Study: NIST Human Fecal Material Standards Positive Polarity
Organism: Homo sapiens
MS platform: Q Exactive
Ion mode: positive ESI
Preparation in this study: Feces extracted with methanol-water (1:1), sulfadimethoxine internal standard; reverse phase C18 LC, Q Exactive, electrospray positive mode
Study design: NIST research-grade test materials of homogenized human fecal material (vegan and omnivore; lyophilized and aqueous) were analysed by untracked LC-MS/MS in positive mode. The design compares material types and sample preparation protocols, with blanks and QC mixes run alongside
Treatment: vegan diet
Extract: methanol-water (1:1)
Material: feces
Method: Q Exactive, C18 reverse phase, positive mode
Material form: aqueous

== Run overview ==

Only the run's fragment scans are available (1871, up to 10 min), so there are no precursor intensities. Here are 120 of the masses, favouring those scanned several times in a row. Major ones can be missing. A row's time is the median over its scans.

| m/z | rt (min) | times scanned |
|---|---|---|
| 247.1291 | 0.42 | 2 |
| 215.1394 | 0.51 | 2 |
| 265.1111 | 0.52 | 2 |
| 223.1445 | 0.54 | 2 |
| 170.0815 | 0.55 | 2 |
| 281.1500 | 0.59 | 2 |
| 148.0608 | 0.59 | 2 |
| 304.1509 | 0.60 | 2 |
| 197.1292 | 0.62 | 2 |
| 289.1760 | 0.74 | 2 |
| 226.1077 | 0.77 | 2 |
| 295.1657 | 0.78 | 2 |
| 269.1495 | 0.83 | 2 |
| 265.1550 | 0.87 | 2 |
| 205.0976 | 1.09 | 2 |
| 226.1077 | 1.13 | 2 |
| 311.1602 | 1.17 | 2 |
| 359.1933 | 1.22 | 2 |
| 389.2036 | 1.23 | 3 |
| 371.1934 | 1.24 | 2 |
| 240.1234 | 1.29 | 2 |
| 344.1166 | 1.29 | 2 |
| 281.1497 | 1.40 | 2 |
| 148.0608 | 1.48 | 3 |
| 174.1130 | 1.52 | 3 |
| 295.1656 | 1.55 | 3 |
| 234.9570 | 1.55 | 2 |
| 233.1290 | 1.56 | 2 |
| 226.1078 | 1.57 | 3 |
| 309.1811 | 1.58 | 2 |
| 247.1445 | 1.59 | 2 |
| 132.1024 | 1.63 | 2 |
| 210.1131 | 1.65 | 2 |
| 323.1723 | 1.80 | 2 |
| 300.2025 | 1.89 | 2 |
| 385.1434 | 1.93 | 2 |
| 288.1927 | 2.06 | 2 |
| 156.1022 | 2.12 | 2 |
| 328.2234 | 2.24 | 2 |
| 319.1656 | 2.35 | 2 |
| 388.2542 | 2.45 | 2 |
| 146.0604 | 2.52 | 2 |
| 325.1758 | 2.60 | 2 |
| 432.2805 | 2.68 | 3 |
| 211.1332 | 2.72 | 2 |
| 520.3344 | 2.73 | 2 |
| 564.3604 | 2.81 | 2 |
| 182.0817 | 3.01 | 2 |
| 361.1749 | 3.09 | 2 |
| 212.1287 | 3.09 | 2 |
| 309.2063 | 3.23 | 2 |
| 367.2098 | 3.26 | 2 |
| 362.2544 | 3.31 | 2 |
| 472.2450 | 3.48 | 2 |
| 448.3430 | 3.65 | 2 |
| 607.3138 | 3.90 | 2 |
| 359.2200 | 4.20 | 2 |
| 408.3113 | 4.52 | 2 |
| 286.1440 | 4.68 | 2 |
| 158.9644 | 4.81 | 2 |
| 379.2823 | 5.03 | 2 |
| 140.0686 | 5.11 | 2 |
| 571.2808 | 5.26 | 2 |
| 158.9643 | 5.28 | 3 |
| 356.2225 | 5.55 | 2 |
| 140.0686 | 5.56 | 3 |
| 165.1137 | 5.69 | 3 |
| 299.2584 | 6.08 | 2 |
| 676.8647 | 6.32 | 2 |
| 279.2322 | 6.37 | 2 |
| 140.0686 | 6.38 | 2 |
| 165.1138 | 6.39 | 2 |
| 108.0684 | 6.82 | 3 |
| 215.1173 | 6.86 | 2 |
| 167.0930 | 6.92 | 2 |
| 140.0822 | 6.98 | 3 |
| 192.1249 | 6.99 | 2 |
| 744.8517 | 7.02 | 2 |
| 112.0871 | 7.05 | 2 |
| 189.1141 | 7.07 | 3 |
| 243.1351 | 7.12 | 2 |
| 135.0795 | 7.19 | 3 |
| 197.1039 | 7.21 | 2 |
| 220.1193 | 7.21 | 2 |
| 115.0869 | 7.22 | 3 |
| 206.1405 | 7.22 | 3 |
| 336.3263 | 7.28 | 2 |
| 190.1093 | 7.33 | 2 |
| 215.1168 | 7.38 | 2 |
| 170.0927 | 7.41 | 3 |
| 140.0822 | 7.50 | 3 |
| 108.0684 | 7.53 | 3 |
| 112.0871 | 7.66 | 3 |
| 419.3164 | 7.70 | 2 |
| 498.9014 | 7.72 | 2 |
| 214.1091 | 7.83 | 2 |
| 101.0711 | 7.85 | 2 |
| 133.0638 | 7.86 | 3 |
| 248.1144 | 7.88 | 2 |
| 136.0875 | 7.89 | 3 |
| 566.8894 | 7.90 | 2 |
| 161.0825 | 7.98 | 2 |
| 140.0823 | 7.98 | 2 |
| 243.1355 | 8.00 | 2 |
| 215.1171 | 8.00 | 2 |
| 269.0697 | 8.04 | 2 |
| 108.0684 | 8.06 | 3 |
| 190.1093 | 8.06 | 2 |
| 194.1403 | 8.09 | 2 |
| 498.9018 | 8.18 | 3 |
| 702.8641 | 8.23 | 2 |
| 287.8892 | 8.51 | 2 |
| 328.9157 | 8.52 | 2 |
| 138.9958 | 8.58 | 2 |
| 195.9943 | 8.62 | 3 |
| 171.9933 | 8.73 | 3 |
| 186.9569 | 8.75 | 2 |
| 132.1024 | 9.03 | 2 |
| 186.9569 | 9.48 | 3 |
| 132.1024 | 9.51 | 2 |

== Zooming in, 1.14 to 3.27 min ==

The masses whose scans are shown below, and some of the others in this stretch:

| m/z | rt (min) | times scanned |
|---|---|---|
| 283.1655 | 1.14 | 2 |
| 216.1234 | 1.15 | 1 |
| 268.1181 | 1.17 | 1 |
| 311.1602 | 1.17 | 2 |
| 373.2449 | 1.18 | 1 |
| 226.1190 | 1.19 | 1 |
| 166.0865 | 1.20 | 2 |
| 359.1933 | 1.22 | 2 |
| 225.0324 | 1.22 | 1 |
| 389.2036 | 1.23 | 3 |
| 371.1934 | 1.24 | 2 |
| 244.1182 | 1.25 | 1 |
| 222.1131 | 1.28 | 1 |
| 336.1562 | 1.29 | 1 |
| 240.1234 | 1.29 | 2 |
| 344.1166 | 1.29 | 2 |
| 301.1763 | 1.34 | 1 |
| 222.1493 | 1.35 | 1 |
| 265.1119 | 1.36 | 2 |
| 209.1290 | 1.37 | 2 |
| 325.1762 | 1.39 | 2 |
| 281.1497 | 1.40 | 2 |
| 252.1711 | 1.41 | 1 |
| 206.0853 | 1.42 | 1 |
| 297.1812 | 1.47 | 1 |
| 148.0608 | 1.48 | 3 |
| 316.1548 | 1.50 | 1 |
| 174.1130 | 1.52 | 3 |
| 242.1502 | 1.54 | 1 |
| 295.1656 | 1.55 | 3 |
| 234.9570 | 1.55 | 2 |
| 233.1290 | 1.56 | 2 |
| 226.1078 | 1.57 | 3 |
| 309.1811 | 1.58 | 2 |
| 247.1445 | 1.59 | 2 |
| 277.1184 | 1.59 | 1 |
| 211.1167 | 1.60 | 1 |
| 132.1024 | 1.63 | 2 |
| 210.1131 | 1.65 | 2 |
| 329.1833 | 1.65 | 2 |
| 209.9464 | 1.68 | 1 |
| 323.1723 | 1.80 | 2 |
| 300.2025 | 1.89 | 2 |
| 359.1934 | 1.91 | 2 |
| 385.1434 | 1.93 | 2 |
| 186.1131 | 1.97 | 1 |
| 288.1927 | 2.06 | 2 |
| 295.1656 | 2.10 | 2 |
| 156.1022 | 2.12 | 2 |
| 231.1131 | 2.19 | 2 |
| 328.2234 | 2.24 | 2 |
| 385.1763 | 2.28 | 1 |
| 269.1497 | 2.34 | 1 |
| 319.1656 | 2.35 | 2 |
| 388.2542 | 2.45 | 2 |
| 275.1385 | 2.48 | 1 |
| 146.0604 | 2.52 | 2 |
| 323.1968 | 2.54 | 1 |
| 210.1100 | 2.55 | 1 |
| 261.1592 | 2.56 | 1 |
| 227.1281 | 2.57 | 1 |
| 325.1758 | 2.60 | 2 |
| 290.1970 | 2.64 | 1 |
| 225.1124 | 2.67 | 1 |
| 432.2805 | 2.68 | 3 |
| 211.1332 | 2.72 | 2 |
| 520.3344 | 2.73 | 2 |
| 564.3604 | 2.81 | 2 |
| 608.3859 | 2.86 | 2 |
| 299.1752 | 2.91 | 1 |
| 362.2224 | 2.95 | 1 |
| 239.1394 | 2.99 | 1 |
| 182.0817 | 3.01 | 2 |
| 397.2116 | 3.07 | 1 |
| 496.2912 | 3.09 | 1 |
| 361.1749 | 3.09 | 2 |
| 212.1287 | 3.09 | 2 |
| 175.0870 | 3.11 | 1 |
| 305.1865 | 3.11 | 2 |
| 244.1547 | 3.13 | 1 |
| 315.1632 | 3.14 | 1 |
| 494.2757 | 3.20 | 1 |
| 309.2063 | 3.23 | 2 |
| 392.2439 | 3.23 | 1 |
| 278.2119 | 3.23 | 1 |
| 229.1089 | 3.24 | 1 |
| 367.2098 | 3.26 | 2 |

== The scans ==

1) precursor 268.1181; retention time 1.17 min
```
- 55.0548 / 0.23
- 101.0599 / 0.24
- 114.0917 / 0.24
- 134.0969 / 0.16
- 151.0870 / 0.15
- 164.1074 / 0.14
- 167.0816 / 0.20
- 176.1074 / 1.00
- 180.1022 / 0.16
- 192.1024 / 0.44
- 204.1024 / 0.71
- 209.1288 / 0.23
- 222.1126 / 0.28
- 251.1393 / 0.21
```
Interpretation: The ion is C13H18NO5+.
Annotated peaks:
55.0548 C4H7+
101.0599 C5H9O2+
114.0917 C6H12NO+
134.0969 C9H12N+
164.1074 C10H14NO+
176.1074 C11H14NO+ loss of C2H4O4
180.1022 C10H14NO2+ loss of C3H4O3
192.1024 C11H14NO2+ loss of C2H4O3
204.1024 C12H14NO2+ loss of CH2O2 + H2O
222.1126 C12H16NO3+ loss of CH2O2

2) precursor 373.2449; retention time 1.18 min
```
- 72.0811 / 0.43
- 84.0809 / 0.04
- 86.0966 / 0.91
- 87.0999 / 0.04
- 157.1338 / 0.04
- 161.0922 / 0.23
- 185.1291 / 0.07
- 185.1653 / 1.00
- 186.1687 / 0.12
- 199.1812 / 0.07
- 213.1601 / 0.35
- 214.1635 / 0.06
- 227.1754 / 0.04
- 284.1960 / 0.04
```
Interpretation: Likely formula C17H32N4O5 ([M+H]+, ion C17H33N4O5+). Class: Polypeptides.
Chance of each structure for C17H32N4O5 [M+H]+:
CCC(C)C(NC(=O)C(N)C(C)C)C(=O)NC(C)C(=O)NC(C)C(=O)O (in silico) 15%
not listed 85%
Annotated peaks:
72.0811 C4H10N+
86.0966 C5H12N+
161.0922 C6H13N2O3+
185.1291 C9H17N2O2+
185.1653 C10H21N2O+
199.1812 C11H23N2O+
213.1601 C11H21N2O2+

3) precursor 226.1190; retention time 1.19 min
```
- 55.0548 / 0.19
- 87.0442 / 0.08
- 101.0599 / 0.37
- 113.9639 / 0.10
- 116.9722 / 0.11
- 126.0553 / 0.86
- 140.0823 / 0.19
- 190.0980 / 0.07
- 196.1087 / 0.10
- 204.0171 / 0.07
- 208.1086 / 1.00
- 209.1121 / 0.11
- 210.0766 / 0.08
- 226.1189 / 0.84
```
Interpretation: Likely formula C10H15N3O3 ([M+H]+, ion C10H16N3O3+).
Annotated peaks:
55.0548 C4H7+
87.0442 C4H7O2+
101.0599 C5H9O2+
126.0553 C6H8NO2+
140.0823 C6H10N3O+ loss of C4H6O2
190.0980 C10H12N3O+ loss of 2 H2O
196.1087 C9H14N3O2+ loss of CH2O
208.1086 C10H14N3O2+ loss of H2O
226.1189 C10H16N3O3+ precursor

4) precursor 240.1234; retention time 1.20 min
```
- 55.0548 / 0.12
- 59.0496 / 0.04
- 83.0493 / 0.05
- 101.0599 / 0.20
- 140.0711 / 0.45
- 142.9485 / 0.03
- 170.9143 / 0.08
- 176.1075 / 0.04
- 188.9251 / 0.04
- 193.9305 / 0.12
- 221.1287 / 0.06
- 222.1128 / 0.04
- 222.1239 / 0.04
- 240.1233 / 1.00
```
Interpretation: The ion is C12H18NO4+.
Annotated peaks:
55.0548 C4H7+
59.0496 C3H7O+
83.0493 C5H7O+
101.0599 C5H9O2+
140.0711 C7H10NO2+
176.1075 C11H14NO+ loss of CH2O2 + H2O
222.1128 C12H16NO3+ loss of H2O
240.1233 C12H18NO4+ precursor

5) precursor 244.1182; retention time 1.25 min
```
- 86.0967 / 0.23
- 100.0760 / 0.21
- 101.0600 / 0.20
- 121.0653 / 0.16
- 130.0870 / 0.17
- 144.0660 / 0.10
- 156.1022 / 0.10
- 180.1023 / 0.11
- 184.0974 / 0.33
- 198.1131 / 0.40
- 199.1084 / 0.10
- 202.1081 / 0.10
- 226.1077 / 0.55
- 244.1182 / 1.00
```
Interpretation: Likely formula C11H17NO5 ([M+H]+, ion C11H18NO5+). Class: Carboxylic acids and derivatives.
Chance of each structure for C11H17NO5 [M+H]+:
CC(C)C(NC(=O)CC=CCC(=O)O)C(=O)O (in silico) 11%
not listed 89%
Annotated peaks:
86.0967 C5H12N+
100.0760 C5H10NO+
101.0600 C5H9O2+
121.0653 C8H9O+
130.0870 C6H12NO2+
144.0660 C6H10NO3+
156.1022 C8H14NO2+ loss of C3H4O3
180.1023 C10H14NO2+ loss of CH2O2 + H2O
184.0974 C9H14NO3+ loss of C2H4O2
198.1131 C10H16NO3+ loss of CH2O2
202.1081 C9H16NO4+ loss of C2H2O
226.1077 C11H16NO4+ loss of H2O
244.1182 C11H18NO5+ precursor

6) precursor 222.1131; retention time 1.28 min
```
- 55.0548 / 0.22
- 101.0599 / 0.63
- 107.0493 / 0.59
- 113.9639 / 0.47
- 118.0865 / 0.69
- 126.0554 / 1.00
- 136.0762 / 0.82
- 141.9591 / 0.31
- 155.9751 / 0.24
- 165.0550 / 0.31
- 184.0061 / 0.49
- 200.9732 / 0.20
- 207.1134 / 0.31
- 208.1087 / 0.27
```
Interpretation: Likely formula C12H15NO3 ([M+H]+, ion C12H16NO3+).
Annotated peaks:
55.0548 C4H7+
101.0599 C5H9O2+
107.0493 C7H7O+
118.0865 C5H12NO2+
126.0554 C6H8NO2+ loss of C6H8O
136.0762 C8H10NO+ loss of C4H6O2
165.0550 C9H9O3+ loss of C3H7N

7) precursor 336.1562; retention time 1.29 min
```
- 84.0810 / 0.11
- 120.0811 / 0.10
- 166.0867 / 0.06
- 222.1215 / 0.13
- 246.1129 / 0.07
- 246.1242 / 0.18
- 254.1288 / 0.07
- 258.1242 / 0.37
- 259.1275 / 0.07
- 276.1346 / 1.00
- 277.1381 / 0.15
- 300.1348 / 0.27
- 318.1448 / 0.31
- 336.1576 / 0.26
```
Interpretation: Likely formula C16H21N3O5 ([M+H]+, ion C16H22N3O5+).
Annotated peaks:
84.0810 C5H10N+
120.0811 C8H10N+
166.0867 C9H12NO2+
246.1129 C14H16NO3+ loss of C2H6N2O2
246.1242 C13H16N3O2+ loss of C3H6O3
254.1288 C15H16N3O+
258.1242 C14H16N3O2+ loss of C2H6O3
276.1346 C14H18N3O3+ loss of C2H4O2
300.1348 C16H18N3O3+ loss of 2 H2O
318.1448 C16H20N3O4+ loss of H2O
336.1576 C16H22N3O5+ precursor

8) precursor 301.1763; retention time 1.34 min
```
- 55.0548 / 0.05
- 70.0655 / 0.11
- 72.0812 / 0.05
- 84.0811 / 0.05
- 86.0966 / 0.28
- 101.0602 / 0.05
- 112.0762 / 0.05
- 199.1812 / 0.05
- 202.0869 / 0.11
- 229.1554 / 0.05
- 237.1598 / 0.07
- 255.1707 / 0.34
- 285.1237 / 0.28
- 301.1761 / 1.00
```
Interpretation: The ion is C14H25N2O5+. Class: Carboxylic acids and derivatives.
Annotated peaks:
55.0548 C4H7+
70.0655 C4H8N+
72.0812 C4H10N+
84.0811 C5H10N+
86.0966 C5H12N+
101.0602 C5H9O2+
112.0762 C6H10NO+
199.1812 C11H23N2O+
202.0869 C12H12NO2+
229.1554 C11H21N2O3+ loss of C3H4O2
237.1598 C13H21N2O2+ loss of CH2O2 + H2O
255.1707 C13H23N2O3+ loss of CH2O2
301.1761 C14H25N2O5+ precursor

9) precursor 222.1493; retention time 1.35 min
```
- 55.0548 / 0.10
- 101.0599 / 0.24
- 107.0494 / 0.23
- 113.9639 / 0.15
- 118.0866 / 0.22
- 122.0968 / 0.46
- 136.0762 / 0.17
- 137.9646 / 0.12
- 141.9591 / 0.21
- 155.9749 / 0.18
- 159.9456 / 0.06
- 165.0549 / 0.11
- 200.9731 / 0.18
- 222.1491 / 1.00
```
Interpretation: The ion is C13H20NO2+.
Annotated peaks:
55.0548 C4H7+
101.0599 C5H9O2+
107.0494 C7H7O+
118.0866 C5H12NO2+
122.0968 C8H12N+
136.0762 C8H10NO+ loss of C5H10O
222.1491 C13H20NO2+ precursor

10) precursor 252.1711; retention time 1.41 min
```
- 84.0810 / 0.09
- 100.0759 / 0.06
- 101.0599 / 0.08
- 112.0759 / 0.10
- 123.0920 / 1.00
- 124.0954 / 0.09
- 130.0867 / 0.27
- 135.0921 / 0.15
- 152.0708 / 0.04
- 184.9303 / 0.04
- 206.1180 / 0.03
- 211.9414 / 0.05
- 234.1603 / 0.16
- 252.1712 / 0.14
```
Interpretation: The ion is C13H22N3O2+.
Annotated peaks:
84.0810 C5H10N+
100.0759 C5H10NO+
101.0599 C5H9O2+
112.0759 C6H10NO+
123.0920 C7H11N2+
130.0867 C6H12NO2+
135.0921 C8H11N2+
152.0708 C8H10NO2+
234.1603 C13H20N3O+ loss of H2O
252.1712 C13H22N3O2+ precursor

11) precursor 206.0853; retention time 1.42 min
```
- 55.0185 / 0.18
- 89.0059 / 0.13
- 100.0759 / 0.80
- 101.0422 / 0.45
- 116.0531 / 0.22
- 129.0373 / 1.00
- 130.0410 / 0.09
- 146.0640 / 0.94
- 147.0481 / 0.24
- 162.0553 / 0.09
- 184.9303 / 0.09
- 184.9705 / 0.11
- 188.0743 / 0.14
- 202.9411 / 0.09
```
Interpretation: Likely formula C8H15NO3S ([M+H]+, ion C8H16NO3S+). Class: Carboxylic acids and derivatives.
Chance of each structure for C8H15NO3S [M+H]+:
3-[(2R)-2-acetamidopropyl]sulfanylpropanoic acid, CC(=O)NC(C)CSCCC(=O)O 12%
3-(3-acetamidopropylsulfanyl)propanoic acid, CC(=O)NCCCSCCC(=O)O 8%
not listed 80%
Annotated peaks:
55.0185 C3H3O+
89.0059 C3H5OS+
100.0759 C5H10NO+
101.0422 C5H9S+
116.0531 C5H10NS+ loss of C3H6O3
129.0373 C6H9OS+ loss of C2H7NO2
146.0640 C6H12NOS+ loss of C2H4O2
147.0481 C6H11O2S+ loss of C2H5NO
188.0743 C8H14NO2S+ loss of H2O

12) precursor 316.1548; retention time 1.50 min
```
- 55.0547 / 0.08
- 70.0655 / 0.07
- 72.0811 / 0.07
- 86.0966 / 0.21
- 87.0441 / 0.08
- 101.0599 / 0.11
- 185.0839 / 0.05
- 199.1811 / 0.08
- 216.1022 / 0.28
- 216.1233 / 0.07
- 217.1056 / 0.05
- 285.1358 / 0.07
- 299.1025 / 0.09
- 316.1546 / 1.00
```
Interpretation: The ion is C18H22NO4+.
Annotated peaks:
55.0547 C4H7+
70.0655 C4H8N+
72.0811 C4H10N+
86.0966 C5H12N+
87.0441 C4H7O2+
101.0599 C5H9O2+
185.0839 C12H11NO+•
216.1022 C13H14NO2+
216.1233 C10H18NO4+
285.1358 C17H19NO3+•
316.1546 C18H22NO4+ precursor

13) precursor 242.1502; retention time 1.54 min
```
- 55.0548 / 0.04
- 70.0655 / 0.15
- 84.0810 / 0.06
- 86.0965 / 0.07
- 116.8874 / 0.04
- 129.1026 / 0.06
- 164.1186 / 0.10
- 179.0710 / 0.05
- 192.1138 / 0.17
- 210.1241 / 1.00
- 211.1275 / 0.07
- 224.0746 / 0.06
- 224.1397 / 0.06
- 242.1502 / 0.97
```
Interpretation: Likely formula C11H19N3O3 ([M+H]+, ion C11H20N3O3+).
Annotated peaks:
55.0548 C4H7+
70.0655 C4H8N+
84.0810 C5H10N+
86.0965 C5H12N+
129.1026 C6H13N2O+
164.1186 C9H14N3+ loss of C2H6O3
192.1138 C10H14N3O+
210.1241 C10H16N3O2+ loss of CH4O
224.1397 C11H18N3O2+ loss of H2O
242.1502 C11H20N3O3+ precursor

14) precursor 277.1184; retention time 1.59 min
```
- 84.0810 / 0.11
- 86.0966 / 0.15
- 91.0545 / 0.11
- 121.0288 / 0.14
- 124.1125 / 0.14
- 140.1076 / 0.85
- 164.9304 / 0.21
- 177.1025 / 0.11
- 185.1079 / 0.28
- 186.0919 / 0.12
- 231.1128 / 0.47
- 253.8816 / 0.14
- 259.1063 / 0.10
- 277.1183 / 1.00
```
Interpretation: Tentative composition C14H17N2O4+.
Annotated peaks:
84.0810 C5H10N+
86.0966 C5H12N+
91.0545 C7H7+
121.0288 C7H5O2+
124.1125 C8H14N+
140.1076 C8H14NO+
177.1025 C10H13N2O+
185.1079 C12H13N2+ loss of C2H4O4
186.0919 C12H12NO+ loss of C2H5NO3
231.1128 C13H15N2O2+ loss of CH2O2
277.1183 C14H17N2O4+ precursor

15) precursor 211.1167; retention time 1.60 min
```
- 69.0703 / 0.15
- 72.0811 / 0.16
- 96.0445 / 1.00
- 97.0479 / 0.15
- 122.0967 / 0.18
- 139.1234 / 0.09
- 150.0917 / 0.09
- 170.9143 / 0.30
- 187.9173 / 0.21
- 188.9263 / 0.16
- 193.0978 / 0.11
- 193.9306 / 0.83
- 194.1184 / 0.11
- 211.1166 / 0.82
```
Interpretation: Tentative composition C11H16NO3+. The selected precursor is its M+1 isotope peak.

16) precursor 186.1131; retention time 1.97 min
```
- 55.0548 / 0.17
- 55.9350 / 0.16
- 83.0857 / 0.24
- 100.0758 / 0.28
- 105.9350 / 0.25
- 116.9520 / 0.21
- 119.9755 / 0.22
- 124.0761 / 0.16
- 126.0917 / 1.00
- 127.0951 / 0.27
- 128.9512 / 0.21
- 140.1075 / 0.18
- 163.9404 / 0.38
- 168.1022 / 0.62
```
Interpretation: Tentative composition C9H16NO3+. This spectrum alone may not be enough to confirm it.
Annotated peaks:
55.0548 C4H7+
83.0857 C6H11+
100.0758 C5H10NO+ loss of C4H6O2
124.0761 C7H10NO+ loss of C2H6O2
126.0917 C7H12NO+ loss of C2H4O2
140.1075 C8H14NO+ loss of CH2O2
168.1022 C9H14NO2+ loss of H2O

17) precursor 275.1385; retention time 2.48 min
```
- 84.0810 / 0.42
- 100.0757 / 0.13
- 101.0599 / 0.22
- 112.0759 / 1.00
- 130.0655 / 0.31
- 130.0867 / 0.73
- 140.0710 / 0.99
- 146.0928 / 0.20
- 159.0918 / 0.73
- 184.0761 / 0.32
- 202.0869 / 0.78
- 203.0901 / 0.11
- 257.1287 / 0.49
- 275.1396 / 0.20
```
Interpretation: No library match. Tentative formulas, best first: C15H19N2O3+, score 0.80. Top candidate: [M+H]+ of C15H18N2O3. Assuming C15H19N2O3+: fragment formulas: 257.1287 C15H17N2O2+, 202.0869 C12H12NO2+, 184.0761 C12H10NO+, 159.0918 C10H11N2+, 140.0710 C7H10NO2+, 130.0867 C6H12NO2+, 130.0655 C9H8N+, 112.0759 C6H10NO+, 101.0599 C5H9O2+, 100.0757 C5H10NO+, 84.0810 C5H10N+. Precursor loses H2O to 257.1287, C3H9NO2 to 184.0761.

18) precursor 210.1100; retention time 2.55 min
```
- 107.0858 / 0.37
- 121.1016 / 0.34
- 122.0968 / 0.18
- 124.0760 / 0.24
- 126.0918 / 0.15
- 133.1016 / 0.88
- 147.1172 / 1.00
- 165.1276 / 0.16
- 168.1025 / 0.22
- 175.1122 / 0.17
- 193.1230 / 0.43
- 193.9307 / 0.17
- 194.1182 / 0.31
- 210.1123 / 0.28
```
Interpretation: The ion is C9H17NNaO3+. This ion alone may not settle the call. Much of the strong signal is not assigned to this ion.

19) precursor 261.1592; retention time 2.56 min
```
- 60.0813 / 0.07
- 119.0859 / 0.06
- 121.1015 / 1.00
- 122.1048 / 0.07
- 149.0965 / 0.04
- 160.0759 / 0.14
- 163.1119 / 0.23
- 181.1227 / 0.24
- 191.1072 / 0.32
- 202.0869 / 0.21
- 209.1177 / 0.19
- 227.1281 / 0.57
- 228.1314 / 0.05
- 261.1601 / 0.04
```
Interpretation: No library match. No confident formula. Precursor loses C3H9N to 202.0869. Low-mass fragments fit 163.1119 C11H15O+, 121.1015 C9H13+, 119.0859 C9H11+, 60.0813 C3H10N+.

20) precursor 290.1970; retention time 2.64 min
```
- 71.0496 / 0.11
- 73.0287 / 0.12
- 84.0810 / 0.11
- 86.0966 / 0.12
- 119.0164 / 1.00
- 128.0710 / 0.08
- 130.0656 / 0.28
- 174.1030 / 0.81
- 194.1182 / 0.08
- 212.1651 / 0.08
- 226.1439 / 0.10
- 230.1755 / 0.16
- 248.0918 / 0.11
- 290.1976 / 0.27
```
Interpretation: Tentative composition C14H28NO5+. This scan alone may not settle the call.

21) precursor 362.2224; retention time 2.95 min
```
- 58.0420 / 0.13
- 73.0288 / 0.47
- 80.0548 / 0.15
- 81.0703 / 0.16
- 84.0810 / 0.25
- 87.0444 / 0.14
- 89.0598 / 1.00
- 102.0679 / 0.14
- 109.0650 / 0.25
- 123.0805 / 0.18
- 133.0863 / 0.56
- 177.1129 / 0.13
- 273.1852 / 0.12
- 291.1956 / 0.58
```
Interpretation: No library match. No confident formula. Low-mass fragments fit 133.0863 C6H13O3+, 123.0805 C8H11O+, 109.0650 C7H9O+, 89.0598 C4H9O2+, 87.0444 C4H7O2+, 84.0810 C5H10N+, 81.0703 C6H9+, 73.0288 C3H5O2+. Commonly read as 133.0863 (polyethylene glycol unit), 89.0598 (polyethylene glycol unit), 84.0810 (lysine or pipecolate immonium), though other structures fit.

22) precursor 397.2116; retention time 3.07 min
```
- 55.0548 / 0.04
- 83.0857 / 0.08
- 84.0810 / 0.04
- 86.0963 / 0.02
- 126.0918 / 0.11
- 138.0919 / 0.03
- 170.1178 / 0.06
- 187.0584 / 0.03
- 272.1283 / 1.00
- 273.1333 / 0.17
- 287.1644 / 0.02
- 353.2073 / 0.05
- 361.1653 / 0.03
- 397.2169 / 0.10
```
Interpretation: Tentative composition C23H29N2O4+.
Annotated peaks:
83.0857 C6H11+
126.0918 C7H12NO+
170.1178 C9H16NO2+
272.1283 C16H18NO3+
397.2169 C23H29N2O4+ precursor

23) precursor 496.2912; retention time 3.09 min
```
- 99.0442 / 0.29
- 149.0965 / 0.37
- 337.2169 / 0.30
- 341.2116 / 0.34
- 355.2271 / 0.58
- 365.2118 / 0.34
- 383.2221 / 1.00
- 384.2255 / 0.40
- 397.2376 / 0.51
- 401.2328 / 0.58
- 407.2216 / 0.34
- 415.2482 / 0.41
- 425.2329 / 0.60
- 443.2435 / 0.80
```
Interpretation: Likely formula C26H38O8 ([M+NH4]+, ion C26H42NO8+).
Chance of each structure for C26H38O8 [M+NH4]+:
C=C1CC2C(C)(CCC(=O)O)C(C(C)(C)O)CCC2(C)C2C(=O)OC(C)(C(=O)OC)C(=O)C12C 11%
C=C1CC2C(C)(CCC(=O)O)C(C(C)(C)O)CCC2(C)C2(C(=O)OC)C(=O)C(C)(O)C(=O)C12C 6%
not listed 83%
Annotated peaks:
99.0442 C5H7O2+
149.0965 C10H13O+
337.2169 C23H29O2+
355.2271 C23H31O3+
365.2118 C24H29O3+
383.2221 C24H31O4+
397.2376 C25H33O4+
401.2328 C24H33O5+
407.2216 C26H31O4+
415.2482 C25H35O5+
425.2329 C26H33O5+
443.2435 C26H35O6+ loss of 2 H2O + NH3

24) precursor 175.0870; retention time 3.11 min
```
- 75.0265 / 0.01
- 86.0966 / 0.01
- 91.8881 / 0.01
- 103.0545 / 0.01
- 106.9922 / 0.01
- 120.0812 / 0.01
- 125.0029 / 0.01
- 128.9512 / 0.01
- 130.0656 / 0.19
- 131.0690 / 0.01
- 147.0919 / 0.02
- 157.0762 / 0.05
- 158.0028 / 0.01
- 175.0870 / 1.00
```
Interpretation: Likely formula C10H10N2O ([M+H]+, ion C10H11N2O+).
Chance of each structure for C10H10N2O [M+H]+:
2-amino-1-(1H-indol-3-yl)ethanone, NCC(=O)c1c[nH]c2ccccc12 16%
not listed 84%
Annotated peaks:
130.0656 C9H8N+ loss of CH3NO
147.0919 C9H11N2+ loss of CO
157.0762 C10H9N2+ loss of H2O
175.0870 C10H11N2O+ precursor

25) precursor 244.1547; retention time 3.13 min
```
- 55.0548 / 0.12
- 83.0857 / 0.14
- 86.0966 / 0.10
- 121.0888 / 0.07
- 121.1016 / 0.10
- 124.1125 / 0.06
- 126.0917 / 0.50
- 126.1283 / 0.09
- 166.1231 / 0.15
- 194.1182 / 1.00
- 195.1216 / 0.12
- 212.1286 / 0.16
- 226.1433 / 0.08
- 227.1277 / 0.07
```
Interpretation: The ion is C12H22NO4+.
Annotated peaks:
55.0548 C4H7+
83.0857 C6H11+
86.0966 C5H12N+
121.1016 C9H13+
124.1125 C8H14N+
126.0917 C7H12NO+
126.1283 C8H16N+
166.1231 C10H16NO+ loss of C2H6O3
194.1182 C11H16NO2+
212.1286 C11H18NO3+ loss of CH4O
226.1433 C12H20NO3+ loss of H2O
227.1277 C12H19O4+ loss of NH3

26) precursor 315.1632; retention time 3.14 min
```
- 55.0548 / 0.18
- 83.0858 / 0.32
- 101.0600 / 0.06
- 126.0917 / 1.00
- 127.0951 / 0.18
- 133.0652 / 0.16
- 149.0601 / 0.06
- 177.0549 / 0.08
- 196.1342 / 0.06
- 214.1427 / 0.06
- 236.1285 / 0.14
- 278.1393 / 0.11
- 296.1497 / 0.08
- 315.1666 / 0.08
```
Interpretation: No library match. No confident formula. Low-mass fragments fit 126.0917 C7H12NO+, 101.0600 C5H9O2+, 83.0858 C6H11+, 55.0548 C4H7+.

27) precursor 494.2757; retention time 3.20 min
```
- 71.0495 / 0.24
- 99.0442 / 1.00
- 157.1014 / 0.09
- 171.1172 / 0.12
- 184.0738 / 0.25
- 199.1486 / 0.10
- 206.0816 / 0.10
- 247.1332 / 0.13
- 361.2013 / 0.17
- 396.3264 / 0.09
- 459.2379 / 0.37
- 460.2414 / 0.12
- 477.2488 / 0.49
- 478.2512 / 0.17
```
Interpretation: Likely formula C26H36O8 ([M+NH4]+, ion C26H40NO8+).
Annotated peaks:
71.0495 C4H7O+
99.0442 C5H7O2+
157.1014 C12H13+
171.1172 C13H15+
199.1486 C15H19+
206.0816 C11H12NO3+
247.1332 C15H19O3+
361.2013 C21H29O5+
459.2379 C26H35O7+ loss of H2O + NH3
477.2488 C26H37O8+ loss of NH3

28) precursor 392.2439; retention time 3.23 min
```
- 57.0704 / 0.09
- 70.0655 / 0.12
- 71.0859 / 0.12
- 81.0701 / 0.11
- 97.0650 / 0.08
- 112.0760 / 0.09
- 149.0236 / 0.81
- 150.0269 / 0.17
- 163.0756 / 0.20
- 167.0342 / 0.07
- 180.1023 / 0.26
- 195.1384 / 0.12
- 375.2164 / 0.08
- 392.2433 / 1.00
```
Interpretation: The ion is C22H34NO5+.
Annotated peaks:
57.0704 C4H9+
70.0655 C4H8N+
71.0859 C5H11+
81.0701 C6H9+
97.0650 C6H9O+
112.0760 C6H10NO+
149.0236 C8H5O3+
163.0756 C10H11O2+
167.0342 C8H7O4+
180.1023 C10H14NO2+
195.1384 C12H19O2+
375.2164 C22H31O5+ loss of NH3
392.2433 C22H34NO5+ precursor

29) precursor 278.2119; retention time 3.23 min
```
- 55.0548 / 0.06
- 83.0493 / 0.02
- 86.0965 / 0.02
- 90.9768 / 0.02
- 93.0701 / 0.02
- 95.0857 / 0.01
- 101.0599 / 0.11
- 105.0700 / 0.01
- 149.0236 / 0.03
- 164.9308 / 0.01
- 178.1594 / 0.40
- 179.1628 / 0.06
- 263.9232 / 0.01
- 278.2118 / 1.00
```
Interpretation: The ion is C17H28NO2+.
Annotated peaks:
55.0548 C4H7+
83.0493 C5H7O+
86.0965 C5H12N+
93.0701 C7H9+
101.0599 C5H9O2+
178.1594 C12H20N+
278.2118 C17H28NO2+ precursor

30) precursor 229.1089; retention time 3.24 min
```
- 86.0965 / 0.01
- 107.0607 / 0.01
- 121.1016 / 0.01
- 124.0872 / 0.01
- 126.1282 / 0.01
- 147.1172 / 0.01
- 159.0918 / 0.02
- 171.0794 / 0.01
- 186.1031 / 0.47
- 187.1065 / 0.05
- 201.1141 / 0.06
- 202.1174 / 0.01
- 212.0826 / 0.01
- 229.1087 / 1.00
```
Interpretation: Likely formula C12H12N4O ([M+H]+, ion C12H13N4O+).
Chance of each structure for C12H12N4O [M+H]+:
CC1(C)CC2(C)OC(=N)C1(C#N)C2(C#N)C#N 39%
not listed 61%
Annotated peaks:
186.1031 C11H12N3+ loss of HNCO
201.1141 C11H13N4+ loss of CO
229.1087 C12H13N4O+ precursor

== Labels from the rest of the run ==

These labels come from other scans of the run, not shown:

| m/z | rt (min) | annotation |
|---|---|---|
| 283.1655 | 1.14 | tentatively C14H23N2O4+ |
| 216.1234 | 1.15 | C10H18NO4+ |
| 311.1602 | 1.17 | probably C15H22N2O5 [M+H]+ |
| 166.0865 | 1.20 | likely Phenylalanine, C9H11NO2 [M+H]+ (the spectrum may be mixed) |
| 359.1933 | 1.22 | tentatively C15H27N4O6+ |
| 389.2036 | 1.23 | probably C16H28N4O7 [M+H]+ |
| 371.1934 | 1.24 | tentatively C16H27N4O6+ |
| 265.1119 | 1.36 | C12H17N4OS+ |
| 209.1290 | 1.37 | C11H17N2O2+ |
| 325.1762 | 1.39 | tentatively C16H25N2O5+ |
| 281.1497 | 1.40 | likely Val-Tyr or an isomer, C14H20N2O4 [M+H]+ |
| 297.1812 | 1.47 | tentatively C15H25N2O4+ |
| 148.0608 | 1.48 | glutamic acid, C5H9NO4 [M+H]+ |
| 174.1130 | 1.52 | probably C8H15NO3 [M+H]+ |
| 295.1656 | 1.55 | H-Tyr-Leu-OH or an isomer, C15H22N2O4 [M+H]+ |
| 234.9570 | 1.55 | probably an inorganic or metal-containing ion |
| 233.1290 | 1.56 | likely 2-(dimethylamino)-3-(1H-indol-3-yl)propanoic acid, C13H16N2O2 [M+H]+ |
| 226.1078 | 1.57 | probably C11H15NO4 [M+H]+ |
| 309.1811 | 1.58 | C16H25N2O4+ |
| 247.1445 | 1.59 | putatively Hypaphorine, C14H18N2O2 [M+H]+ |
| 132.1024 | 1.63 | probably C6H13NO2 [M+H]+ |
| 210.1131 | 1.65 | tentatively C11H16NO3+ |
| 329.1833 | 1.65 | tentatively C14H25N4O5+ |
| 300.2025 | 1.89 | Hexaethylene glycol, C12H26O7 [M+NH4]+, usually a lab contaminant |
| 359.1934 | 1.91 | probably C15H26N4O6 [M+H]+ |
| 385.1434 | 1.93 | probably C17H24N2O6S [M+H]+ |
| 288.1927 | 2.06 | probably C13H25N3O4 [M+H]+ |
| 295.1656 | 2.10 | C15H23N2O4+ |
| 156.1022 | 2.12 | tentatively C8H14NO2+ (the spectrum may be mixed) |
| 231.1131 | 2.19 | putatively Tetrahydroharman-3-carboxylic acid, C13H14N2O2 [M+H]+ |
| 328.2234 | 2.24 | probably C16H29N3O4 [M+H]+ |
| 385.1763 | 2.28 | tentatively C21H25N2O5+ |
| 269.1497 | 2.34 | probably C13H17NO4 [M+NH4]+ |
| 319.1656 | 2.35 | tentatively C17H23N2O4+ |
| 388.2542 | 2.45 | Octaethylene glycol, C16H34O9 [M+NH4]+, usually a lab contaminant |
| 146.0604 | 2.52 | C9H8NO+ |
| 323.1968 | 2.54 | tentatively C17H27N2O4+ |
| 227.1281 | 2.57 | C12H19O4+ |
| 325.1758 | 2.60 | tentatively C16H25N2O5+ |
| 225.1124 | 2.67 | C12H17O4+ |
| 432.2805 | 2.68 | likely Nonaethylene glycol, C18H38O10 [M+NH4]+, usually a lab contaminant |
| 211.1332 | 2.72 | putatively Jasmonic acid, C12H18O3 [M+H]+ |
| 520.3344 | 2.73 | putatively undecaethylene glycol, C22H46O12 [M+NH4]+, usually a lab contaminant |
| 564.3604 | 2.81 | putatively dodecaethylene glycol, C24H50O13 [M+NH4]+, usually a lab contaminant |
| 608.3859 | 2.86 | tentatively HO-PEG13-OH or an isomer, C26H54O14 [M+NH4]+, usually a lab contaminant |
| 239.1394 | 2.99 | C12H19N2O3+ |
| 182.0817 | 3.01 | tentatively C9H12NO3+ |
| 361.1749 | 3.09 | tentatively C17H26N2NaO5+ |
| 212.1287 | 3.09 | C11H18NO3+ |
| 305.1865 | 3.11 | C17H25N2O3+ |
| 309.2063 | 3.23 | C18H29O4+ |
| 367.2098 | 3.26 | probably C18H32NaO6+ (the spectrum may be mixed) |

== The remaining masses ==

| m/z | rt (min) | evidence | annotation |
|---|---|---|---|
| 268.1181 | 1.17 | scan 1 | C13H18NO5+ |
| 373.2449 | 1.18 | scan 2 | probably C17H32N4O5 [M+H]+ |
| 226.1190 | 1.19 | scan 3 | probably C10H15N3O3 [M+H]+ |
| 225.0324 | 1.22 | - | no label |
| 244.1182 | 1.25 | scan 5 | probably C11H17NO5 [M+H]+ |
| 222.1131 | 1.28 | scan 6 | probably C12H15NO3 [M+H]+ |
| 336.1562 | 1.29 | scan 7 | probably C16H21N3O5 [M+H]+ |
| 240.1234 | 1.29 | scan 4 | C12H18NO4+ |
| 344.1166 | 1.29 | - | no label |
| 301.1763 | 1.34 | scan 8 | C14H25N2O5+ |
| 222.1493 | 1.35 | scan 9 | C13H20NO2+ |
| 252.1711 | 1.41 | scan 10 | C13H22N3O2+ |
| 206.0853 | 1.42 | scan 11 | probably C8H15NO3S [M+H]+ |
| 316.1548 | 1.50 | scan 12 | C18H22NO4+ |
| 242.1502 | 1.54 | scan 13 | probably C11H19N3O3 [M+H]+ |
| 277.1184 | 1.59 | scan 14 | tentatively C14H17N2O4+ |
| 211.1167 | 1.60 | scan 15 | perhaps an isotope peak of C11H16NO3+ |
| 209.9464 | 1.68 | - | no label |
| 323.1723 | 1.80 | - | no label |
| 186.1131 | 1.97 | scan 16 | tentatively C9H16NO3+ |
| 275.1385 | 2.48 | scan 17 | no label |
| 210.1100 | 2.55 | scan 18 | probably C9H17NNaO3+ (the spectrum may be mixed) |
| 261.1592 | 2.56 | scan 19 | no label |
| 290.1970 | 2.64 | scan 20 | tentatively C14H28NO5+ |
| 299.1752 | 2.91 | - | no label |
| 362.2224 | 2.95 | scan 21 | no label |
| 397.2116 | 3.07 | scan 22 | tentatively C23H29N2O4+ |
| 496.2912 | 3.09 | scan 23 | probably C26H38O8 [M+NH4]+ |
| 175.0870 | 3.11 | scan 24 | probably C10H10N2O [M+H]+ |
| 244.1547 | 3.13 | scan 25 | C12H22NO4+ |
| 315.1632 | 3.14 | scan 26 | no label |
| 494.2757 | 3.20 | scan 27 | probably C26H36O8 [M+NH4]+ |
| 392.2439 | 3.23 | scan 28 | C22H34NO5+ |
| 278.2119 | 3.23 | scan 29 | C17H28NO2+ |
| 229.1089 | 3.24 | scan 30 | probably C12H12N4O [M+H]+ |